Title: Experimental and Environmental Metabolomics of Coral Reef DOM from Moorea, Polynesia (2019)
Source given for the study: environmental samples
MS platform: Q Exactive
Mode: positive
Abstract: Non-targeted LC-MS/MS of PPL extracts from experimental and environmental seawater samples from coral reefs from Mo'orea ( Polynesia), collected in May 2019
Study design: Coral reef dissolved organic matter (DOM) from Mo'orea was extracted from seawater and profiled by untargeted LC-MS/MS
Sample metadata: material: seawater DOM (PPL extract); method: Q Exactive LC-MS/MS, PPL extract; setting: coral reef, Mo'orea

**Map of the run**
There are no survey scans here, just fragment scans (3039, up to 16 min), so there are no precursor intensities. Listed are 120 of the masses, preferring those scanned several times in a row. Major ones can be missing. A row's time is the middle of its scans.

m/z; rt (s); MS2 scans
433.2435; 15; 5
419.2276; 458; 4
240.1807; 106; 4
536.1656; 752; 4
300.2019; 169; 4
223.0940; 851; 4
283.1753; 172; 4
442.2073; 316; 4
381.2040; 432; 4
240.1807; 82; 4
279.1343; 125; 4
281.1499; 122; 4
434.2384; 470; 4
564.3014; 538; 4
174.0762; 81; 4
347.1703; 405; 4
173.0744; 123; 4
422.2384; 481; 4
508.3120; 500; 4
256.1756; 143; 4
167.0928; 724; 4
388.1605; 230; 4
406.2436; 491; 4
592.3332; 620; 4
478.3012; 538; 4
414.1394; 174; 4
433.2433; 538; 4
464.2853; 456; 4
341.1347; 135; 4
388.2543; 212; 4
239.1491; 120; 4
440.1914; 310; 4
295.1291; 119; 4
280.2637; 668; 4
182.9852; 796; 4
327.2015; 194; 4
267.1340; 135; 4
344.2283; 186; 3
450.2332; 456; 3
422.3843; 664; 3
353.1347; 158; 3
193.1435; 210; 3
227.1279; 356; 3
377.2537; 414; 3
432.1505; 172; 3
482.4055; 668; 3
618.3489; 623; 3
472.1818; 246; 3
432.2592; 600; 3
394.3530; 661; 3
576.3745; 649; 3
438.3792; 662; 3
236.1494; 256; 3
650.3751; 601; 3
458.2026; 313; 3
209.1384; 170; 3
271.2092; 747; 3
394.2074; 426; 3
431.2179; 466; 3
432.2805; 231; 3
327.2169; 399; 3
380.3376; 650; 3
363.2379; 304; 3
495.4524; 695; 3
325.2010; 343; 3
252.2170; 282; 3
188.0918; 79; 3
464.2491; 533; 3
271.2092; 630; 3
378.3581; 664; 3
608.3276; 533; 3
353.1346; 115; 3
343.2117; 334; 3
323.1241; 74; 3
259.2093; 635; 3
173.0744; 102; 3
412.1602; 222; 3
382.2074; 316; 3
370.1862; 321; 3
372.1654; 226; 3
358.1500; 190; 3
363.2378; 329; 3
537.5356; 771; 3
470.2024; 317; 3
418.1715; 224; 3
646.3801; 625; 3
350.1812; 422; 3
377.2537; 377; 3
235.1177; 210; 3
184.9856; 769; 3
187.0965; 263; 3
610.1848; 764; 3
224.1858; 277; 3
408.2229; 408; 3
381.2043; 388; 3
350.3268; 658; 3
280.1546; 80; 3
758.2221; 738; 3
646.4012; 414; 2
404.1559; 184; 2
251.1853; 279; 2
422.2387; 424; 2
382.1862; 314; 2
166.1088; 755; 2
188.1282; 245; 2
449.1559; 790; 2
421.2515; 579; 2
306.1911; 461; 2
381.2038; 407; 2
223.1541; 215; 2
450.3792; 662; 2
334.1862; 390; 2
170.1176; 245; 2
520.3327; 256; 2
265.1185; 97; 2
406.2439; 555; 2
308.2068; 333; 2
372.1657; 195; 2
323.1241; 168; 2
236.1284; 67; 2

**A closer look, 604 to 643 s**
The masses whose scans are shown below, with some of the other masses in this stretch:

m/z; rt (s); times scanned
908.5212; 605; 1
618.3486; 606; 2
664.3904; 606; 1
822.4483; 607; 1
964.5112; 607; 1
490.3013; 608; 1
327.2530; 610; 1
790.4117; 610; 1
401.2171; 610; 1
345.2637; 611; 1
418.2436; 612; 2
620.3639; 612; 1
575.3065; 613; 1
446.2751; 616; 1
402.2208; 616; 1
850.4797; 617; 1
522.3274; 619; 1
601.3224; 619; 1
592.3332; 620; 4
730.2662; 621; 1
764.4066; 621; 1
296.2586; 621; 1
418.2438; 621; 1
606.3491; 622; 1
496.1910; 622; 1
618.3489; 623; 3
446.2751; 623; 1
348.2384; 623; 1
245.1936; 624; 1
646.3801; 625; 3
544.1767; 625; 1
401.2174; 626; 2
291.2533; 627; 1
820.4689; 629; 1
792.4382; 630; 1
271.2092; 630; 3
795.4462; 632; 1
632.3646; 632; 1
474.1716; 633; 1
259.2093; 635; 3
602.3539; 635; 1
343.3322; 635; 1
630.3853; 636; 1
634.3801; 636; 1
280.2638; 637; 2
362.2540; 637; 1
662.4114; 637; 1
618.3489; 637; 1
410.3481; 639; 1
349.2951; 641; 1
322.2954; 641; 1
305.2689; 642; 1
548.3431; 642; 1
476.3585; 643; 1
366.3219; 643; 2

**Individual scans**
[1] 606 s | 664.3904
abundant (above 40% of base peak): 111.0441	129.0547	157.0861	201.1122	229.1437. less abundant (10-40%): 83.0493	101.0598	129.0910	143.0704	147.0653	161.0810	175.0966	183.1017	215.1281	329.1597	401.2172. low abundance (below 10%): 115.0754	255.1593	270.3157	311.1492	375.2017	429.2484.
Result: Ion C32H58NO13+, likely [M+NH4]+ of C32H54O13; structure open.
Annotated peaks: 429.2484 = C22H37O8+; 401.2172 = C20H33O8+; 375.2017 = C18H31O8+; 329.1597 = C16H25O7+; 270.3157 = C18H40N+; 255.1593 = C14H23O4+; 229.1437 = C12H21O4+; 215.1281 = C11H19O4+; 201.1122 = C10H17O4+; 183.1017 = C10H15O3+; 175.0966 = C8H15O4+; 161.0810 = C7H13O4+; 157.0861 = C8H13O3+; 143.0704 = C7H11O3+; 129.0910 = C7H13O2+; 111.0441 = C6H7O2+; 101.0598 = C5H9O2+; 83.0493 = C5H7O+

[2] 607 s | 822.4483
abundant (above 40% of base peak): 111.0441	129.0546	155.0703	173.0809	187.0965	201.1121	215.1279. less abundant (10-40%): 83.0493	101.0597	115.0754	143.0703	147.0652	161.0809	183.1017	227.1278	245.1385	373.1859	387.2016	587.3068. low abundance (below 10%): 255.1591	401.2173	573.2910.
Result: Ion C39H68NO17+, likely [M+NH4]+ of C39H64O17; structure open.
Annotated peaks: 587.3068 = C29H47O12+; 573.2910 = C28H45O12+; 401.2173 = C20H33O8+; 387.2016 = C19H31O8+; 373.1859 = C18H29O8+; 255.1591 = C14H23O4+; 245.1385 = C12H21O5+; 227.1278 = C12H19O4+; 215.1279 = C11H19O4+; 201.1121 = C10H17O4+; 187.0965 = C9H15O4+; 183.1017 = C10H15O3+; 173.0809 = C8H13O4+; 161.0809 = C7H13O4+; 155.0703 = C8H11O3+; 143.0703 = C7H11O3+; 115.0754 = C6H11O2+; 111.0441 = C6H7O2+; 101.0597 = C5H9O2+; 83.0493 = C5H7O+

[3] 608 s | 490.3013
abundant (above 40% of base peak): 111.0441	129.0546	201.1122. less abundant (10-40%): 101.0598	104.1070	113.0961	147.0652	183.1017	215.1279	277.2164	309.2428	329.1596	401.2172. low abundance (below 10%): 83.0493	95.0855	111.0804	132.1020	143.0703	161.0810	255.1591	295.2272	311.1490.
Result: Ion formula probably C24H44NO9+.
Annotated peaks: 401.2172 = C20H33O8+ (loss of C4H11NO); 329.1596 = C16H25O7+ (loss of C8H19NO2); 309.2428 = C19H33O3+ (loss of C5H11NO6); 295.2272 = C18H31O3+ (loss of C6H13NO6); 277.2164 = C18H29O2+; 255.1591 = C14H23O4+; 215.1279 = C11H19O4+; 201.1122 = C10H17O4+; 183.1017 = C10H15O3+; 161.0810 = C7H13O4+; 143.0703 = C7H11O3+; 113.0961 = C7H13O+; 111.0804 = C7H11O+; 111.0441 = C6H7O2+; 101.0598 = C5H9O2+; 95.0855 = C7H11+; 83.0493 = C5H7O+

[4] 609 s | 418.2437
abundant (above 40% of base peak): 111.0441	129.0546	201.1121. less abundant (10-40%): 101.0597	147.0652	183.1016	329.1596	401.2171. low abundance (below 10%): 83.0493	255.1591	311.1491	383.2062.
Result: Tentative: (AA-BD)2 cylic (C20H32O8, [M+NH4]+), O=C1CCCCC(=O)OCCCCOC(=O)CCCCC(=O)OCCCCO1, or a close isomer.
Annotated peaks: 401.2171 = C20H33O8+ (loss of NH3); 255.1591 = C14H23O4+ (loss of C6H13NO4); 201.1121 = C10H17O4+; 183.1016 = C10H15O3+; 111.0441 = C6H7O2+; 101.0597 = C5H9O2+; 83.0493 = C5H7O+

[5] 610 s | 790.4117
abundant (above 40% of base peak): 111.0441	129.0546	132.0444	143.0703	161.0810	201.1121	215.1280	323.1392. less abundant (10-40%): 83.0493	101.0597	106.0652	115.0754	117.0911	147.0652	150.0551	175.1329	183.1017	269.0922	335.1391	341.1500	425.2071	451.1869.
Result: Fragments with one fitting formula: 161.0810 C7H13O4+, 143.0703 C7H11O3+, 117.0911 C6H13O2+, 115.0754 C6H11O2+, 111.0441 C6H7O2+, 106.0652 C7H8N+, 101.0597 C5H9O2+, 83.0493 C5H7O+. No confident formula. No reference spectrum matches.

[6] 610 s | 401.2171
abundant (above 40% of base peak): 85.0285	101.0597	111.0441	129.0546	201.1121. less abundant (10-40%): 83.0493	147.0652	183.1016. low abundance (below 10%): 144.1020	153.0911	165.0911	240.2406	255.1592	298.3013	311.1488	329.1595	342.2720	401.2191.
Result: The ion is C20H33O8+. Class: Carboxylic acids and derivatives.
Annotated peaks: 401.2191 = precursor; 255.1592 = C14H23O4+ (loss of C6H10O4); 201.1121 = C10H17O4+; 183.1016 = C10H15O3+; 111.0441 = C6H7O2+; 101.0597 = C5H9O2+; 85.0285 = C4H5O2+; 83.0493 = C5H7O+

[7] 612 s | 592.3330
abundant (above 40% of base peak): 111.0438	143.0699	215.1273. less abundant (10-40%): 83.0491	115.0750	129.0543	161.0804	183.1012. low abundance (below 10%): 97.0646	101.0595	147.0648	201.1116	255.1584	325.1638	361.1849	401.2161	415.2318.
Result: Ion C28H50NO12+, likely [M+NH4]+ of C28H46O12; structure open.
Annotated peaks: 215.1273 = C11H19O4+; 201.1116 = C10H17O4+; 183.1012 = C10H15O3+; 161.0804 = C7H13O4+; 143.0699 = C7H11O3+; 115.0750 = C6H11O2+; 111.0438 = C6H7O2+; 101.0595 = C5H9O2+; 97.0646 = C6H9O+; 83.0491 = C5H7O+

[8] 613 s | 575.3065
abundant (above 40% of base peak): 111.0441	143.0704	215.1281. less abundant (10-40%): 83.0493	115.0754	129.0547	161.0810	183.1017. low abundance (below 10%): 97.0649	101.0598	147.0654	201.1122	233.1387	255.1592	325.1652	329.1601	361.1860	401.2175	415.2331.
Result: The ion is C28H47O12+.
Annotated peaks: 215.1281 = C11H19O4+; 201.1122 = C10H17O4+; 183.1017 = C10H15O3+; 161.0810 = C7H13O4+; 143.0704 = C7H11O3+; 115.0754 = C6H11O2+; 111.0441 = C6H7O2+; 101.0598 = C5H9O2+; 97.0649 = C6H9O+; 83.0493 = C5H7O+

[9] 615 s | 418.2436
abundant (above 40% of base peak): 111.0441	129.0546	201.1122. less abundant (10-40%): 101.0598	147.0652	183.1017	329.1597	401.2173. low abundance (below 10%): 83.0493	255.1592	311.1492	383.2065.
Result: [M+NH4]+ of C20H32O8. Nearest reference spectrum (AA-BD)2 cylic, O=C1CCCCC(=O)OCCCCOC(=O)CCCCC(=O)OCCCCO1; the fit is partial, so an isomer is as likely.
Annotated peaks: 401.2173 = C20H33O8+ (loss of NH3); 255.1592 = C14H23O4+ (loss of C6H13NO4); 201.1122 = C10H17O4+; 183.1017 = C10H15O3+; 111.0441 = C6H7O2+; 101.0598 = C5H9O2+; 83.0493 = C5H7O+

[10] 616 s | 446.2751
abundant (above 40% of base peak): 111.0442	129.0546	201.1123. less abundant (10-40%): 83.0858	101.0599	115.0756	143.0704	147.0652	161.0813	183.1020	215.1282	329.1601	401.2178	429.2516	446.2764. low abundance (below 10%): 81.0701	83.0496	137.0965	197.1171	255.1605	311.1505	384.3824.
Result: Ion C22H40NO8+, likely [M+NH4]+ of C22H36O8; structure open.
Annotated peaks: 446.2764 = precursor; 401.2178 = C20H33O8+ (loss of C2H7N); 329.1601 = C16H25O7+ (loss of C6H15NO); 215.1282 = C11H19O4+; 201.1123 = C10H17O4+; 197.1171 = C11H17O3+; 183.1020 = C10H15O3+; 161.0813 = C7H13O4+; 143.0704 = C7H11O3+; 137.0965 = C9H13O+; 115.0756 = C6H11O2+; 111.0442 = C6H7O2+; 101.0599 = C5H9O2+; 83.0858 = C6H11+; 83.0496 = C5H7O+; 81.0701 = C6H9+

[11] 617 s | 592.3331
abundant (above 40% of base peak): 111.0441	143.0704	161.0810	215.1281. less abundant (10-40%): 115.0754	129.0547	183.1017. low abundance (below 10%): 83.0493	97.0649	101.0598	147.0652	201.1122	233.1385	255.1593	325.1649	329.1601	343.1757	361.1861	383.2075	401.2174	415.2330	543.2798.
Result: Ion C28H50NO12+, likely [M+NH4]+ of C28H46O12; structure open.
Annotated peaks: 415.2330 = C21H35O8+ (loss of C7H15NO4); 361.1861 = C17H29O8+; 215.1281 = C11H19O4+; 201.1122 = C10H17O4+; 183.1017 = C10H15O3+; 161.0810 = C7H13O4+; 143.0704 = C7H11O3+; 115.0754 = C6H11O2+; 111.0441 = C6H7O2+; 97.0649 = C6H9O+; 83.0493 = C5H7O+

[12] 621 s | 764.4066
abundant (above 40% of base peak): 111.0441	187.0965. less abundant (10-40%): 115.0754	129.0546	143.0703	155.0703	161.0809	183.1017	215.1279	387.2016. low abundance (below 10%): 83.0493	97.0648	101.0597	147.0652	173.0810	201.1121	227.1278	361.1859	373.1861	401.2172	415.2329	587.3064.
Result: Ion C36H62NO16+, likely [M+NH4]+ of C36H58O16; structure open. Class: Carboxylic acids and derivatives.
Annotated peaks: 587.3064 = C29H47O12+ (loss of C7H15NO4); 387.2016 = C19H31O8+; 215.1279 = C11H19O4+; 201.1121 = C10H17O4+; 187.0965 = C9H15O4+; 183.1017 = C10H15O3+; 173.0810 = C8H13O4+; 161.0809 = C7H13O4+; 155.0703 = C8H11O3+; 143.0703 = C7H11O3+; 115.0754 = C6H11O2+; 111.0441 = C6H7O2+; 83.0493 = C5H7O+

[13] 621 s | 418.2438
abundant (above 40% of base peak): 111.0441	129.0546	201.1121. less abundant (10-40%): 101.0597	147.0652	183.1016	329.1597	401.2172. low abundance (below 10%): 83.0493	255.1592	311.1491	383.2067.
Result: [M+NH4]+ of C20H32O8. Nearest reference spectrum (AA-BD)2 cylic, O=C1CCCCC(=O)OCCCCOC(=O)CCCCC(=O)OCCCCO1; the fit is partial, so an isomer is as likely.
Annotated peaks: 401.2172 = C20H33O8+ (loss of NH3); 255.1592 = C14H23O4+ (loss of C6H13NO4); 201.1121 = C10H17O4+; 183.1016 = C10H15O3+; 111.0441 = C6H7O2+; 101.0597 = C5H9O2+; 83.0493 = C5H7O+

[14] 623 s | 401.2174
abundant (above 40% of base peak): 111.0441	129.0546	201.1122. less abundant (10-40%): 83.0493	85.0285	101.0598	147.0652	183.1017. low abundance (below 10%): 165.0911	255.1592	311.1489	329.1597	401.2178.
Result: The ion is C20H33O8+. Class: Carboxylic acids and derivatives.
Annotated peaks: 401.2178 = precursor; 255.1592 = C14H23O4+ (loss of C6H10O4); 201.1122 = C10H17O4+; 183.1017 = C10H15O3+; 111.0441 = C6H7O2+; 101.0598 = C5H9O2+; 85.0285 = C4H5O2+; 83.0493 = C5H7O+

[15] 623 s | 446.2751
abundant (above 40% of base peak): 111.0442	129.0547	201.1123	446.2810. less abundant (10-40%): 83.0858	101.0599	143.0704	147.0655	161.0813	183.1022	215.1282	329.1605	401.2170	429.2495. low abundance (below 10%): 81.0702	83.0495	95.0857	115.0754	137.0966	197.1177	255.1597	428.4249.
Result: Ion C22H40NO8+, likely [M+NH4]+ of C22H36O8; structure open.
Annotated peaks: 429.2495 = C22H37O8+ (loss of NH3); 401.2170 = C20H33O8+ (loss of C2H7N); 329.1605 = C16H25O7+ (loss of C6H15NO); 255.1597 = C14H23O4+ (loss of C8H17NO4); 215.1282 = C11H19O4+; 201.1123 = C10H17O4+; 197.1177 = C11H17O3+; 183.1022 = C10H15O3+; 161.0813 = C7H13O4+; 143.0704 = C7H11O3+; 137.0966 = C9H13O+; 115.0754 = C6H11O2+; 111.0442 = C6H7O2+; 101.0599 = C5H9O2+; 95.0857 = C7H11+; 83.0858 = C6H11+; 83.0495 = C5H7O+; 81.0702 = C6H9+

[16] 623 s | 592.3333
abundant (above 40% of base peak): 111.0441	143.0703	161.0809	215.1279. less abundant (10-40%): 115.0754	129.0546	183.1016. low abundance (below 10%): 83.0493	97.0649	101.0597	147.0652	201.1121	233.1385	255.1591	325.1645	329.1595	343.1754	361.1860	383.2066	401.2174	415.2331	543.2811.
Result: Ion C28H50NO12+, likely [M+NH4]+ of C28H46O12; structure open.
Annotated peaks: 415.2331 = C21H35O8+ (loss of C7H15NO4); 361.1860 = C17H29O8+; 215.1279 = C11H19O4+; 201.1121 = C10H17O4+; 183.1016 = C10H15O3+; 161.0809 = C7H13O4+; 143.0703 = C7H11O3+; 115.0754 = C6H11O2+; 111.0441 = C6H7O2+; 97.0649 = C6H9O+; 83.0493 = C5H7O+

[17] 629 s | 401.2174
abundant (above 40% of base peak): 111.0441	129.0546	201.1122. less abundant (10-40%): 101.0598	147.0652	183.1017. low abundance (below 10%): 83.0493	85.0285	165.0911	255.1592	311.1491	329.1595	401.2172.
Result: The ion is C20H33O8+. Class: Carboxylic acids and derivatives.
Annotated peaks: 401.2172 = precursor; 255.1592 = C14H23O4+ (loss of C6H10O4); 201.1122 = C10H17O4+; 183.1017 = C10H15O3+; 111.0441 = C6H7O2+; 101.0598 = C5H9O2+; 85.0285 = C4H5O2+; 83.0493 = C5H7O+

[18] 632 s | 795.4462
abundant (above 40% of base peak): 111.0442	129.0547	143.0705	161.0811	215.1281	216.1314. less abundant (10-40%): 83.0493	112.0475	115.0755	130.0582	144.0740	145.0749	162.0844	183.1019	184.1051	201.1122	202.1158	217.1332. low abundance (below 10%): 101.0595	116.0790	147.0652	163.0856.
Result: Fragments with one fitting formula: 161.0811 C7H13O4+, 143.0705 C7H11O3+, 115.0755 C6H11O2+, 111.0442 C6H7O2+, 101.0595 C5H9O2+, 83.0493 C5H7O+. No confident formula. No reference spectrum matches.

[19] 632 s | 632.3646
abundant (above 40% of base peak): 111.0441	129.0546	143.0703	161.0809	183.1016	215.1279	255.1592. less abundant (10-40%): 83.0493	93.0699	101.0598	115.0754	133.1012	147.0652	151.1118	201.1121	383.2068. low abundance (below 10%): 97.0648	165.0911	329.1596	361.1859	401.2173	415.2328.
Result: Ion C31H54NO12+, likely [M+NH4]+ of C31H50O12; structure open.
Annotated peaks: 415.2328 = C21H35O8+; 401.2173 = C20H33O8+; 383.2068 = C20H31O7+; 361.1859 = C17H29O8+; 329.1596 = C16H25O7+; 255.1592 = C14H23O4+; 215.1279 = C11H19O4+; 201.1121 = C10H17O4+; 183.1016 = C10H15O3+; 165.0911 = C10H13O2+; 161.0809 = C7H13O4+; 151.1118 = C10H15O+; 143.0703 = C7H11O3+; 133.1012 = C10H13+; 115.0754 = C6H11O2+; 111.0441 = C6H7O2+; 101.0598 = C5H9O2+; 97.0648 = C6H9O+; 93.0699 = C7H9+; 83.0493 = C5H7O+

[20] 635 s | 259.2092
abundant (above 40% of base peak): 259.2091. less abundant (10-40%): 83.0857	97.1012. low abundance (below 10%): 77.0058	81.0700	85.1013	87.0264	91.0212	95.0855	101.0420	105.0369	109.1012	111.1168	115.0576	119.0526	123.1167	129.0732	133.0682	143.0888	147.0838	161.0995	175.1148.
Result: Ion C15H31OS+, likely [M+H]+ of C15H30OS; structure open.
Annotated peaks: 259.2091 = precursor; 175.1148 = C9H19OS+ (loss of C6H12); 161.0995 = C8H17OS+ (loss of C7H14); 143.0888 = C8H15S+ (loss of C7H16O); 133.0682 = C6H13OS+ (loss of C9H18); 129.0732 = C7H13S+ (loss of C8H18O); 123.1167 = C9H15+; 119.0526 = C5H11OS+ (loss of C10H20); 115.0576 = C6H11S+ (loss of C9H20O); 111.1168 = C8H15+ (loss of C7H16OS); 109.1012 = C8H13+; 105.0369 = C4H9OS+ (loss of C11H22); 101.0420 = C5H9S+ (loss of C10H22O); 97.1012 = C7H13+ (loss of C8H18OS); 95.0855 = C7H11+; 91.0212 = C3H7OS+ (loss of C12H24); 87.0264 = C4H7S+ (loss of C11H24O); 85.1013 = C6H13+ (loss of C9H18OS); 83.0857 = C6H11+ (loss of C9H20OS); 81.0700 = C6H9+; 77.0058 = C2H5OS+ (loss of C13H26)

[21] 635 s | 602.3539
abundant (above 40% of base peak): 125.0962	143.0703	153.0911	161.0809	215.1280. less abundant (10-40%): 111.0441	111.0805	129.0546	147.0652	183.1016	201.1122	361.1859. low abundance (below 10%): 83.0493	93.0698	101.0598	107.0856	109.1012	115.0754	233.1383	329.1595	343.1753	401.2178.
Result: Ion C30H52NO11+, likely [M+NH4]+ of C30H48O11; structure open.
Annotated peaks: 401.2178 = C20H33O8+; 361.1859 = C17H29O8+; 343.1753 = C17H27O7+; 329.1595 = C16H25O7+; 233.1383 = C11H21O5+; 215.1280 = C11H19O4+; 201.1122 = C10H17O4+; 183.1016 = C10H15O3+; 161.0809 = C7H13O4+; 153.0911 = C9H13O2+; 143.0703 = C7H11O3+; 125.0962 = C8H13O+; 115.0754 = C6H11O2+; 111.0805 = C7H11O+; 111.0441 = C6H7O2+; 107.0856 = C8H11+; 101.0598 = C5H9O2+; 83.0493 = C5H7O+

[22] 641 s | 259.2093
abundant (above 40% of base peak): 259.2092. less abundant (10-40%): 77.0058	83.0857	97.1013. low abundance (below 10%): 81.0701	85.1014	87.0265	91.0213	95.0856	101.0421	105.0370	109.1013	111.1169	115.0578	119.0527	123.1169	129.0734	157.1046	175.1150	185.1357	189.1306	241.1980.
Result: Ion C15H31OS+, likely [M+H]+ of C15H30OS; structure open.
Annotated peaks: 259.2092 = precursor; 241.1980 = C15H29S+ (loss of H2O); 189.1306 = C10H21OS+ (loss of C5H10); 185.1357 = C11H21S+ (loss of C4H10O); 175.1150 = C9H19OS+ (loss of C6H12); 157.1046 = C9H17S+ (loss of C6H14O); 129.0734 = C7H13S+ (loss of C8H18O); 123.1169 = C9H15+; 119.0527 = C5H11OS+ (loss of C10H20); 115.0578 = C6H11S+ (loss of C9H20O); 111.1169 = C8H15+ (loss of C7H16OS); 109.1013 = C8H13+; 105.0370 = C4H9OS+ (loss of C11H22); 101.0421 = C5H9S+ (loss of C10H22O); 97.1013 = C7H13+ (loss of C8H18OS); 95.0856 = C7H11+; 91.0213 = C3H7OS+ (loss of C12H24); 87.0265 = C4H7S+ (loss of C11H24O); 85.1014 = C6H13+ (loss of C9H18OS); 83.0857 = C6H11+ (loss of C9H20OS); 81.0701 = C6H9+; 77.0058 = C2H5OS+ (loss of C13H26)

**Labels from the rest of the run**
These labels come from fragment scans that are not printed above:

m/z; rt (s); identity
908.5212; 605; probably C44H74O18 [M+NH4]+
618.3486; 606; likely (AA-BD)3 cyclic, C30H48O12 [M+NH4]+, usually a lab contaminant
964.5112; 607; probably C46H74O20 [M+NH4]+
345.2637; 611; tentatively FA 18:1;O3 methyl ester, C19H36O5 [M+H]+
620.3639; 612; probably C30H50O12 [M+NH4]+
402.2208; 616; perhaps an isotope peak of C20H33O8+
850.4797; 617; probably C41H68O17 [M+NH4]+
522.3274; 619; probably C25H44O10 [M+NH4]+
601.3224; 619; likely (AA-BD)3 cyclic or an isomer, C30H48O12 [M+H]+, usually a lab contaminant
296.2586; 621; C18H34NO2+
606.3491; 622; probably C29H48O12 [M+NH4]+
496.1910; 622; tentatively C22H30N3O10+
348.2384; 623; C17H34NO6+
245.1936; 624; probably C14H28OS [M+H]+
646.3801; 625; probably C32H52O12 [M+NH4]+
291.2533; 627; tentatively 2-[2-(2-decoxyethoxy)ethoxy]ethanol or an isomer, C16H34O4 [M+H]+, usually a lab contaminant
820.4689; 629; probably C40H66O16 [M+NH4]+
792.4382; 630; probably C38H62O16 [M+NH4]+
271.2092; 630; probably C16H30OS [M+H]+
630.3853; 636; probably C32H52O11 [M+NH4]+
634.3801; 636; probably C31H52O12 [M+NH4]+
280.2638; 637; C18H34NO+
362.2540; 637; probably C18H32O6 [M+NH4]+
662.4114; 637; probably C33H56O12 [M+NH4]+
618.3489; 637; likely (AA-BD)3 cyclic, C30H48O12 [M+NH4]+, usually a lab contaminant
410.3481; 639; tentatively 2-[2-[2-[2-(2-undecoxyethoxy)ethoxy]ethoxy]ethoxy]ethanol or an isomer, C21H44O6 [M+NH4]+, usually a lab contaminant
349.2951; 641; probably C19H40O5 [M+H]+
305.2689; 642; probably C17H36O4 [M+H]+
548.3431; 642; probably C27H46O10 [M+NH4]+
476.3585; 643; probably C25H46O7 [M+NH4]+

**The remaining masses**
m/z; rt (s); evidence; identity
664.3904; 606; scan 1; probably C32H54O13 [M+NH4]+
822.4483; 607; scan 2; probably C39H64O17 [M+NH4]+
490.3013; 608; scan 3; tentatively C24H44NO9+
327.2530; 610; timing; probably [M+H-H2O]+ of the molecule that gives 345.2637 (tentatively FA 18:1;O3 methyl ester)
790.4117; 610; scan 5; unknown
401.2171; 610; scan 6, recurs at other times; C20H33O8+ (perhaps background, or a peak's tail)
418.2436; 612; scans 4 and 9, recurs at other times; tentatively (AA-BD)2 cylic or an isomer, C20H32O8 [M+NH4]+, usually a lab contaminant (perhaps background, or a peak's tail)
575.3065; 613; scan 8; C28H47O12+
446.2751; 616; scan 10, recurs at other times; probably C22H36O8 [M+NH4]+ (perhaps background, or a peak's tail)
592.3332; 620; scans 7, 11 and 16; probably C28H46O12 [M+NH4]+
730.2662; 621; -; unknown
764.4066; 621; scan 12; probably C36H58O16 [M+NH4]+
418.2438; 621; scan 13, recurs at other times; tentatively (AA-BD)2 cylic or an isomer, C20H32O8 [M+NH4]+, usually a lab contaminant (perhaps background, or a peak's tail)
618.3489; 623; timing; probably [M+NH4]+ of the molecule that gives 601.3224 (likely (AA-BD)3 cyclic or an isomer), usually a lab contaminant
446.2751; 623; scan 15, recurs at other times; probably C22H36O8 [M+NH4]+ (perhaps background, or a peak's tail)
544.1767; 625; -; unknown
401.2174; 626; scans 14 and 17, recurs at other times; C20H33O8+ (perhaps background, or a peak's tail)
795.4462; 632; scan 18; unknown
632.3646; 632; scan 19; probably C31H50O12 [M+NH4]+
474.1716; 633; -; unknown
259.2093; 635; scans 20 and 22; probably C15H30OS [M+H]+
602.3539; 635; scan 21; probably C30H48O11 [M+NH4]+
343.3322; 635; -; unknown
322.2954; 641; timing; probably [M+NH4]+ of the molecule that gives 305.2689 (C17H36O4)
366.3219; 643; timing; probably [M+NH4]+ of the molecule that gives 349.2951 (C19H40O5)

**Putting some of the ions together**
- At 611 s, 2 masses probably come from one molecule, tentatively FA 18:1;O3 methyl ester (C19H36O5): 345.2637 [M+H]+ and 327.2530 [M+H-H2O]+.
- At 619 s, 2 masses probably come from one molecule, likely (AA-BD)3 cyclic or an isomer (C30H48O12), usually a lab contaminant: 601.3224 [M+H]+ and 618.3489 [M+NH4]+.
- At 641 s, 2 masses probably come from one molecule, C19H40O5: 349.2951 [M+H]+ and 366.3219 [M+NH4]+.
- At 642 s, 2 masses probably come from one molecule, C17H36O4: 305.2689 [M+H]+ and 322.2954 [M+NH4]+.